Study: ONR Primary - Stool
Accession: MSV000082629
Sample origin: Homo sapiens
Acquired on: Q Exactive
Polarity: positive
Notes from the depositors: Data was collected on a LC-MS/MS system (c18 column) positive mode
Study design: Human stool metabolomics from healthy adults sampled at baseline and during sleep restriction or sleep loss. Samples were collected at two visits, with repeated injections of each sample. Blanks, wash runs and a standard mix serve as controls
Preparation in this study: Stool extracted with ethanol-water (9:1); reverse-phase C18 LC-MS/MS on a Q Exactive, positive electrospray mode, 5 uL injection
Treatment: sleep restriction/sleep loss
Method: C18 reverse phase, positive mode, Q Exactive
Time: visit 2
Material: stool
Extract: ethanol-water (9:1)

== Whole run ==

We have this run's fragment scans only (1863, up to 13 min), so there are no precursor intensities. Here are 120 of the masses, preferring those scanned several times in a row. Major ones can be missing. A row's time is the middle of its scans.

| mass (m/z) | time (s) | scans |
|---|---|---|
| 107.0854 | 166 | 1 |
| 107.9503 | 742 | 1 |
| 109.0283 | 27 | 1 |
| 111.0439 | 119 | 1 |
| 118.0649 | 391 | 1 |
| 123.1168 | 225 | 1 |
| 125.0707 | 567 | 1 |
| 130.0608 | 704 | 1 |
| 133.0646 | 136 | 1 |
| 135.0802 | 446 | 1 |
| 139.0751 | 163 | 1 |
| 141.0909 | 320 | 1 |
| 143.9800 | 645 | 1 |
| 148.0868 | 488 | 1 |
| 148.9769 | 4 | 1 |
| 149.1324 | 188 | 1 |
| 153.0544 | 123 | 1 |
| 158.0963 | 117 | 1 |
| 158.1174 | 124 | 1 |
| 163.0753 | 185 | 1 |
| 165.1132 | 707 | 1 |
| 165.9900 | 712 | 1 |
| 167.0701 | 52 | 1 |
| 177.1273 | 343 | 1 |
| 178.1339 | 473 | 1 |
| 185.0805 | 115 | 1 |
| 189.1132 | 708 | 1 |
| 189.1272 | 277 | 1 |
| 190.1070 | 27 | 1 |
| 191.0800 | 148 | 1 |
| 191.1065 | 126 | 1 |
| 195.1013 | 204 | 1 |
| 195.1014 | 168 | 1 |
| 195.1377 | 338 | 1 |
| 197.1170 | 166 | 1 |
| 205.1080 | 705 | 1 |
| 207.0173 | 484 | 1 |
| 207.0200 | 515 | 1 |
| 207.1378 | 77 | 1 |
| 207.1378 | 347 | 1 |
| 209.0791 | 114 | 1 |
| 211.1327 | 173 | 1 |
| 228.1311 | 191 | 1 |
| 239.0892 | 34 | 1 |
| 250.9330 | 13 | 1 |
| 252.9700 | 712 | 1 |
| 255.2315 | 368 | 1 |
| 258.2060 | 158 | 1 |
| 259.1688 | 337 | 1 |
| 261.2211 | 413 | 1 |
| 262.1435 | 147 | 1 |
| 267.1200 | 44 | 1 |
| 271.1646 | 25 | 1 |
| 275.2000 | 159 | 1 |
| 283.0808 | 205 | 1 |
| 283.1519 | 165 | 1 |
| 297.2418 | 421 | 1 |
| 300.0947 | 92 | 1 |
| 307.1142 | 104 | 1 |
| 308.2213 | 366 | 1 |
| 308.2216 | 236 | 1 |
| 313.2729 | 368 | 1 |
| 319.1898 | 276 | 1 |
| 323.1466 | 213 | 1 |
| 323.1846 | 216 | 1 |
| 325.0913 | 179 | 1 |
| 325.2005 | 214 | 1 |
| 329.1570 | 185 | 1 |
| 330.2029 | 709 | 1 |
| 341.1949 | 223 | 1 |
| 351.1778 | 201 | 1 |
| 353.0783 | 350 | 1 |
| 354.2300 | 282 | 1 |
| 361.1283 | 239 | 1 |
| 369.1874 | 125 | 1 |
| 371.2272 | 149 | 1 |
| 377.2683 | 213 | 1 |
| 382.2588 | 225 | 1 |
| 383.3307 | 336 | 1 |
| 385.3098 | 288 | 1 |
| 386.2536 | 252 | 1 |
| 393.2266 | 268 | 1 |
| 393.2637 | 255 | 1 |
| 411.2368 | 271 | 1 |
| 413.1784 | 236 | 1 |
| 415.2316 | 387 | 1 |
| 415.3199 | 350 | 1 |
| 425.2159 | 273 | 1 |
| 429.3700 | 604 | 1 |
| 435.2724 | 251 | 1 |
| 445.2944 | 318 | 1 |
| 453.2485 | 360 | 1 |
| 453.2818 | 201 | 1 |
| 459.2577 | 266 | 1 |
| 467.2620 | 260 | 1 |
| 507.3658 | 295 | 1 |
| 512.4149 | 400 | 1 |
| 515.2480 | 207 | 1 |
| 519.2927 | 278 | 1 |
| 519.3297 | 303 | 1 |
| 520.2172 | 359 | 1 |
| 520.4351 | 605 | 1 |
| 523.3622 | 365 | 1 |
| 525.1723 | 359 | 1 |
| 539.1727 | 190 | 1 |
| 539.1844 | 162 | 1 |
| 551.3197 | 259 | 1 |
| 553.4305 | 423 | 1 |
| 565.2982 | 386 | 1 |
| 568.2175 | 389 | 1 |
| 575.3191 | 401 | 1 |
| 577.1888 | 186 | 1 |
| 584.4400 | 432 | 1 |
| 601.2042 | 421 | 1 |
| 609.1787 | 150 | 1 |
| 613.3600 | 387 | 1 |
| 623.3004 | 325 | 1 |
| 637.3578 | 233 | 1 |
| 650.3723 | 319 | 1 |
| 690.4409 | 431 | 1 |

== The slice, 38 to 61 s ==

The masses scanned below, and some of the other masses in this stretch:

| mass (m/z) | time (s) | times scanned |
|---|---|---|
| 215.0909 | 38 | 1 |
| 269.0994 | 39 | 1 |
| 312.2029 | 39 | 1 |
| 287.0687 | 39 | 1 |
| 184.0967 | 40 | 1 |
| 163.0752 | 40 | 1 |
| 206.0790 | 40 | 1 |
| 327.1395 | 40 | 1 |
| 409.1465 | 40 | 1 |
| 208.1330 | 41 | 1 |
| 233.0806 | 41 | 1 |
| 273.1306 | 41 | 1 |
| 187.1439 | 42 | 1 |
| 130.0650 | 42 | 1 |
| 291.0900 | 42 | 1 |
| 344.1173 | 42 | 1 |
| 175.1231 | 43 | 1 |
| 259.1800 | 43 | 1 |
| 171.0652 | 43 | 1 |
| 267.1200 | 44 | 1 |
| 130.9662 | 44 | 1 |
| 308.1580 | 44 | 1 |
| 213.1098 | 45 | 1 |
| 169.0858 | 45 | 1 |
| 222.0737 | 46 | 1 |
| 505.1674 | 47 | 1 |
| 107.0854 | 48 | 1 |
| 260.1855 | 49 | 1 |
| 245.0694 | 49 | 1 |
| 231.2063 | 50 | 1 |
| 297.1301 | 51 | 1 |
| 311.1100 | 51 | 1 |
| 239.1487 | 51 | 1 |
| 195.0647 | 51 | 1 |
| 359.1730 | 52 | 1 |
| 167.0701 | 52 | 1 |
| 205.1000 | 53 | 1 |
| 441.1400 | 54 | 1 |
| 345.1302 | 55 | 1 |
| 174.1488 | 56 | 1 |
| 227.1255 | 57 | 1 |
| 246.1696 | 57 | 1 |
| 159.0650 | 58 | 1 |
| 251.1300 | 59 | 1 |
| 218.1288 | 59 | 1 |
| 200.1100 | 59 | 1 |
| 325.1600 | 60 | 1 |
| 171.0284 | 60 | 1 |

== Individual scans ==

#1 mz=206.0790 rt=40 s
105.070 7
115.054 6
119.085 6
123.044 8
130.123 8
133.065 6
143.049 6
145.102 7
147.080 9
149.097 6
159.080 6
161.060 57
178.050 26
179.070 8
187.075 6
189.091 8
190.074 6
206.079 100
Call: Composition C9H13NNaO3+; not identified further. This ion alone may not settle the call.

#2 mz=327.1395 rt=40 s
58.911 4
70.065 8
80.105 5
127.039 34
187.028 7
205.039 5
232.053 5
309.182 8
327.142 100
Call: Fragments with one fitting formula: 127.039 C6H7O3+, 70.065 C4H8N+. Commonly read as 70.065 (proline immonium), though other structures fit.

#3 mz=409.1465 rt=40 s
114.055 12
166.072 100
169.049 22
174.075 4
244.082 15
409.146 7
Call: Fragments with one fitting formula: 166.072 C6H8N5O+, 114.055 C5H8NO2+. Ranked ion formulas (unconfirmed): C16H21N6O7+ 0.44.

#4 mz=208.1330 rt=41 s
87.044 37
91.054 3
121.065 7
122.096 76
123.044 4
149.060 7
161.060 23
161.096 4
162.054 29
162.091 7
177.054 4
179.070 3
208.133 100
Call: Composition C12H18NO2+; not identified further. Estimated probability 0.99.
Annotated peaks:
  87.044 C4H7O2+ loss of C8H11N
  91.054 C7H7+ loss of C5H11NO2
  121.065 C8H9O+ loss of C4H9NO
  122.096 C8H12N+ loss of C4H6O2
  123.044 C7H7O2+ loss of C5H11N
  149.060 C9H9O2+ loss of C3H9N
  161.096 C11H13O+ loss of CH5NO
  162.091 C10H12NO+ loss of C2H6O
  208.133 precursor
Candidates for C12H18NO2 [M]+, with the chance of each:
  4-(2,4,6-trimethylpyridin-1-ium-1-yl)butanoic acid, Cc1cc(C)[n+](CCCC(=O)O)c(C)c1 24%
  none of these 76%

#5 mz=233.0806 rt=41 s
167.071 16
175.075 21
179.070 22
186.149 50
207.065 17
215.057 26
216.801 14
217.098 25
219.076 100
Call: Composition C13H13O4+; not identified further. This scan alone may not settle the call. Some main peaks are unassigned, so the spectrum may be mixed.

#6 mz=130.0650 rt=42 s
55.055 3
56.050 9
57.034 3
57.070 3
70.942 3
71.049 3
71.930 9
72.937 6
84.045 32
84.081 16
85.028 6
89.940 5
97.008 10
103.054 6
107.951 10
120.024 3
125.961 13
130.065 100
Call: Best ion formula, uncertain: C9H8N+. This spectrum alone may not be enough to confirm it.

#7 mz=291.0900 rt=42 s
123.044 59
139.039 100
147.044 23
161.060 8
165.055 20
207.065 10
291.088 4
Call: Fragments with one fitting formula: 139.039 C7H7O3+, 123.044 C7H7O2+. Ranked ion formulas (unconfirmed): C12H19O6S+ 0.11.

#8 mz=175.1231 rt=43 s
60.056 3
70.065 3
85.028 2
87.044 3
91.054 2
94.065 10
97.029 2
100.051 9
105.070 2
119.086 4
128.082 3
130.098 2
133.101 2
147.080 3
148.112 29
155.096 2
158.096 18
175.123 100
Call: C11H15N2+; most likely C11H14N2 as [M+H]+. No structure assigned. Estimated probability 0.80.
Annotated peaks:
  70.065 C4H8N+ loss of C7H7N
  91.054 C7H7+ loss of C4H8N2
  94.065 C6H8N+ loss of C5H7N
  105.070 C8H9+ loss of C3H6N2
  119.086 C9H11+ loss of C2H4N2
  148.112 C10H14N+ loss of HCN
  158.096 C11H12N+ loss of NH3
  175.123 precursor

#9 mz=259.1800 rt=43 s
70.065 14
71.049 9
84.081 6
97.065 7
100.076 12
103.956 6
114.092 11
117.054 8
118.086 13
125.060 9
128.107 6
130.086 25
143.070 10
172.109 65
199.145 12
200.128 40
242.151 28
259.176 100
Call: Fragments with one fitting formula: 114.092 C6H12NO+, 100.076 C5H10NO+, 97.065 C6H9O+, 84.081 C5H10N+, 71.049 C4H7O+, 70.065 C4H8N+. Commonly read as 70.065 (proline immonium), though other structures fit.

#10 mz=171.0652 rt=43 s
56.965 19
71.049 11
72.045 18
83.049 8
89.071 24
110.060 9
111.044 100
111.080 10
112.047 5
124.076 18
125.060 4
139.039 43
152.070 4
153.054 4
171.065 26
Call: C8H11O4+; most likely C8H10O4 as [M+H]+. No structure assigned. Estimated probability 0.93.
Annotated peaks:
  71.049 C4H7O+ loss of C4H4O3
  83.049 C5H7O+ loss of C3H4O3
  111.044 C6H7O2+ loss of C2H4O2
  125.060 C7H9O2+ loss of CH2O2
  139.039 C7H7O3+ loss of CH4O
  153.054 C8H9O3+ loss of H2O
  171.065 precursor

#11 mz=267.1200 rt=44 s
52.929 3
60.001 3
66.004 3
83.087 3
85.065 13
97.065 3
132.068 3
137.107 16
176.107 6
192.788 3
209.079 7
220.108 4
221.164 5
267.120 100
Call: Fragments with one fitting formula: 137.107 C8H13N2+, 97.065 C6H9O+, 85.065 C5H9O+.

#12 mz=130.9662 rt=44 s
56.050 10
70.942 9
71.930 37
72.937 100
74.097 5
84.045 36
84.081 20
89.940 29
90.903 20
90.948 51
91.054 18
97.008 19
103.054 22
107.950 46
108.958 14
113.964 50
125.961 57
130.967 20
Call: Likely inorganic or metal-containing ion. Estimated probability 0.80.

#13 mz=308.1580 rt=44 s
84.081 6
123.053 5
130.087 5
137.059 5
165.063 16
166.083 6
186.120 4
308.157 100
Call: Best ion formula, uncertain: C13H23N3NaO4+. Estimated probability 0.51.
Annotated peaks:
  84.081 C5H10N+
  123.053 C4H8N2NaO+ loss of C9H15NO3
  130.087 C6H12NO2+ loss of C7H11N2NaO2
  137.059 C8H9O2+ loss of C5H14N3NaO2
  165.063 C6H10N2NaO2+ loss of C7H13NO2
  166.083 C7H13NNaO2+ loss of C6H10N2O2
  308.157 precursor

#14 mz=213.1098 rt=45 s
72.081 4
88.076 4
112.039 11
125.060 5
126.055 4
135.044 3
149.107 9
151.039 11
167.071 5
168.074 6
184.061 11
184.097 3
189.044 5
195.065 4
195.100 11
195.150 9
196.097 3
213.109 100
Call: Losses from the precursor: H2O to 195.100. Fragments with one fitting formula: 167.071 C9H11O3+, 149.107 C9H13N2+, 88.076 C4H10NO+, 72.081 C4H10N+.

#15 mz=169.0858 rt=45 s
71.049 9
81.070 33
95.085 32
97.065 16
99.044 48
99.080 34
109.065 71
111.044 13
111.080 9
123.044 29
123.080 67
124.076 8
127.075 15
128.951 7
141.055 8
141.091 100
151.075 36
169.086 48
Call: Composition C9H13O3+; not identified further. Estimated probability 1.00.
Annotated peaks:
  71.049 C4H7O+ loss of C5H6O2
  81.070 C6H9+ loss of C3H4O3
  95.085 C7H11+ loss of C2H2O3
  97.065 C6H9O+ loss of C3H4O2
  99.044 C5H7O2+ loss of C4H6O
  99.080 C6H11O+ loss of C3H2O2
  109.065 C7H9O+ loss of C2H4O2
  111.044 C6H7O2+ loss of C3H6O
  111.080 C7H11O+ loss of C2H2O2
  123.044 C7H7O2+ loss of C2H6O
  127.075 C7H11O2+ loss of C2H2O
  141.055 C7H9O3+ loss of C2H4
  141.091 C8H13O2+ loss of CO
  151.075 C9H11O2+ loss of H2O
  169.086 precursor

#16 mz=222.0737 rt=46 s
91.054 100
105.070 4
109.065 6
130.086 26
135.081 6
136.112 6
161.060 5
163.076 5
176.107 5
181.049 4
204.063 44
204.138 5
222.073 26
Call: Best ion formula, uncertain: C9H13NNaO4+. Estimated probability 0.61.
Annotated peaks:
  91.054 C7H7+ loss of C2H6NNaO4
  105.070 C8H9+ loss of CH4NNaO4
  109.065 C7H9O+ loss of C2H4NNaO3
  130.086 C6H12NO2+ loss of C3HNaO2
  181.049 C9H9O4+
  204.063 C9H11NNaO3+ loss of H2O
  222.073 precursor

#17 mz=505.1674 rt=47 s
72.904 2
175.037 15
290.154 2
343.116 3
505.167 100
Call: Best ion formula, uncertain: C23H30NaO11+. Estimated probability 0.74.
Annotated peaks:
  175.037 C8H8NaO3+
  343.116 C17H20NaO6+ loss of C6H10O5
  505.167 precursor

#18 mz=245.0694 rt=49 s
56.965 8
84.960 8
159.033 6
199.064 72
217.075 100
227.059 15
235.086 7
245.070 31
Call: Likely metal adduct ion. Estimated probability 0.85.

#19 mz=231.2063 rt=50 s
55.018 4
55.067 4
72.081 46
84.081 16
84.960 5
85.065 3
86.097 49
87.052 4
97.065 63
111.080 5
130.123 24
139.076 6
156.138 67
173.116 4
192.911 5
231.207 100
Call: Composition C12H27N2O2+; not identified further. Estimated probability 0.98.
Annotated peaks:
  55.018 C3H3O+
  72.081 C4H10N+ loss of C8H17NO2
  84.081 C5H10N+ loss of C7H17NO2
  85.065 C5H9O+ loss of C7H18N2O
  86.097 C5H12N+ loss of C7H15NO2
  97.065 C6H9O+
  111.080 C7H11O+
  130.123 C7H16NO+ loss of C5H11NO
  156.138 C9H18NO+ loss of C3H9NO
  231.207 precursor

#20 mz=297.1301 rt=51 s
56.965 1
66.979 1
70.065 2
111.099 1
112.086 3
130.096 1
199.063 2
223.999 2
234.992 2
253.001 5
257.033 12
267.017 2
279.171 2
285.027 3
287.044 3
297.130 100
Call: Fragments with one fitting formula: 112.086 C5H10N3+, 70.065 C4H8N+. Commonly read as 70.065 (proline immonium), though other structures fit.

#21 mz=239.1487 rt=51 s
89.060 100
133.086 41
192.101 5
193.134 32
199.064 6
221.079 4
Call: [M+H]+ of C10H22O6; best candidate, uncertain: pentaethylene glycol, OCCOCCOCCOCCOCCO. This scan alone may not settle the call. Estimated probability 0.52.
Annotated peaks:
  89.060 C4H9O2+ loss of C6H14O4
Candidates for C10H22O6 [M+H]+, with the chance of each:
  pentaethylene glycol, OCCOCCOCCOCCOCCO 52%
  none of these 48%

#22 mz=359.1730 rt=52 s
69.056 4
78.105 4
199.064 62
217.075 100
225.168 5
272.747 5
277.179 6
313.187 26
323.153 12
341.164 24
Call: Losses from the precursor: 2 H2O to 323.153. Ranked ion formulas (unconfirmed): C14H33O6P2+ 0.17.

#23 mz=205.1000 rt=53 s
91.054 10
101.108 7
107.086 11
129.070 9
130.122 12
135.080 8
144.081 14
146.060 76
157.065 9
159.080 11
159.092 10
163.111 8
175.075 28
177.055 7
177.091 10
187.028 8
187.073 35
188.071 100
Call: Fragments with one fitting formula: 129.070 C10H9+, 101.108 C5H13N2+, 91.054 C7H7+.

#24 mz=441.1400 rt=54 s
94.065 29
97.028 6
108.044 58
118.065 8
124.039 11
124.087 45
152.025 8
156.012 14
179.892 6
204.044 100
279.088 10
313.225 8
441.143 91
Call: Fragments with one fitting formula: 124.087 C6H10N3+, 118.065 C8H8N+, 108.044 C6H6NO+, 94.065 C6H8N+. Ranked ion formulas (unconfirmed): C21H21N4O7+ 0.48.

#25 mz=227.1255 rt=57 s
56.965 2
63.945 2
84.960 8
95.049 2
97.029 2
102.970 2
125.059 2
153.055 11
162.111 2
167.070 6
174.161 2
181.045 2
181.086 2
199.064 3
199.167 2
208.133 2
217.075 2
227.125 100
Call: Fragments with one fitting formula: 153.055 C8H9O3+.

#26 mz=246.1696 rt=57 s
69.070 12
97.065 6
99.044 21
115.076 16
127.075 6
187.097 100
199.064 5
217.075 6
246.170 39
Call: C12H24NO4+; most likely C12H24NO4 as [M]+. No structure assigned. Estimated probability 0.88. Likely class: Organonitrogen compounds.
Annotated peaks:
  69.070 C5H9+ loss of C7H15NO4
  97.065 C6H9O+ loss of C6H15NO3
  99.044 C5H7O2+ loss of C7H17NO2
  115.076 C6H11O2+ loss of C6H13NO2
  127.075 C7H11O2+ loss of C5H13NO2
  187.097 C9H15O4+ loss of C3H9N
  246.170 precursor

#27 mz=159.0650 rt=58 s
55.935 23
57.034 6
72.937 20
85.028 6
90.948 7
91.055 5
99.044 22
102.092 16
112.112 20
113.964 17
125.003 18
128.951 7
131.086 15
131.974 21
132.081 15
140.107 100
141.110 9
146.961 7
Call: Best ion formula, uncertain: C7H11O4+. This ion alone may not settle the call. Some main peaks are unassigned, so the spectrum may be mixed.

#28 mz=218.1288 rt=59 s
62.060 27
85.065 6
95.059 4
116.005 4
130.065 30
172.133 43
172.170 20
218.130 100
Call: Fragments with one fitting formula: 130.065 C9H8N+, 85.065 C5H9O+. Commonly read as 130.065 (indole methylene), though other structures fit.

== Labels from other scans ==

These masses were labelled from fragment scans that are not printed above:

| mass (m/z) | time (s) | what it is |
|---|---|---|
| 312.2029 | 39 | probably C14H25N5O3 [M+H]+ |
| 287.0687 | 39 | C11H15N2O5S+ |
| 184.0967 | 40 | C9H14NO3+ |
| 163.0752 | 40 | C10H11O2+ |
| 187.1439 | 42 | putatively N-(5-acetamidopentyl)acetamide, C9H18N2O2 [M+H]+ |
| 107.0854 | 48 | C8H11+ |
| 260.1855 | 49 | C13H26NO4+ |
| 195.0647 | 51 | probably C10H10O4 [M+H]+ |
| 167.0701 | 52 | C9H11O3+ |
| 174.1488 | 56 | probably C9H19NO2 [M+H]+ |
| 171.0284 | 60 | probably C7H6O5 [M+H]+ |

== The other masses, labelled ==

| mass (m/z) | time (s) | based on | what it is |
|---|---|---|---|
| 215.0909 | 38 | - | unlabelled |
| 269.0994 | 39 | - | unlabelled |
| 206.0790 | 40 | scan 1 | probably C9H13NNaO3+ |
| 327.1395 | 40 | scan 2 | unlabelled |
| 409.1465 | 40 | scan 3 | unlabelled |
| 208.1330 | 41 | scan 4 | C12H18NO2+ |
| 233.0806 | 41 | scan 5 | probably C13H13O4+ (the spectrum may be mixed) |
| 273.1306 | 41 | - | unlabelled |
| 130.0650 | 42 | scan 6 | tentatively C9H8N+ |
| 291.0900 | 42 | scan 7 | unlabelled |
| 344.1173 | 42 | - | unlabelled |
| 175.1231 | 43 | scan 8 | probably C11H14N2 [M+H]+ |
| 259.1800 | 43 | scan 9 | unlabelled |
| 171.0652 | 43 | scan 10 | probably C8H10O4 [M+H]+ |
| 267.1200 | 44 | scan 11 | unlabelled |
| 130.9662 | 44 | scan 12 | probably an inorganic or metal-containing ion |
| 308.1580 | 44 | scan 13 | tentatively C13H23N3NaO4+ |
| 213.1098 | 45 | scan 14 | unlabelled |
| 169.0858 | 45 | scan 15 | C9H13O3+ |
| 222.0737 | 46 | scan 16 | tentatively C9H13NNaO4+ |
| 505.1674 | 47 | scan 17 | tentatively C23H30NaO11+ |
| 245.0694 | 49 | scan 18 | probably a metal adduct ion |
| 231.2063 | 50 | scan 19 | C12H27N2O2+ |
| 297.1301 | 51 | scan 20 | unlabelled |
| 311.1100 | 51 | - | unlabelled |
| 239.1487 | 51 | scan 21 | tentatively pentaethylene glycol, C10H22O6 [M+H]+, usually a lab contaminant |
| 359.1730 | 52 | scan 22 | unlabelled |
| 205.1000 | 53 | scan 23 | unlabelled |
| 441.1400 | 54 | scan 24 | unlabelled |
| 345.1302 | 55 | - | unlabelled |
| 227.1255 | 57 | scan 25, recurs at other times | unlabelled (perhaps background, or a peak's tail) |
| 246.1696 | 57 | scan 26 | probably C12H24NO4 [M]+ |
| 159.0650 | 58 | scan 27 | tentatively C7H11O4+ (the spectrum may be mixed) |
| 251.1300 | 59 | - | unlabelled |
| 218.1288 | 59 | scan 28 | unlabelled |
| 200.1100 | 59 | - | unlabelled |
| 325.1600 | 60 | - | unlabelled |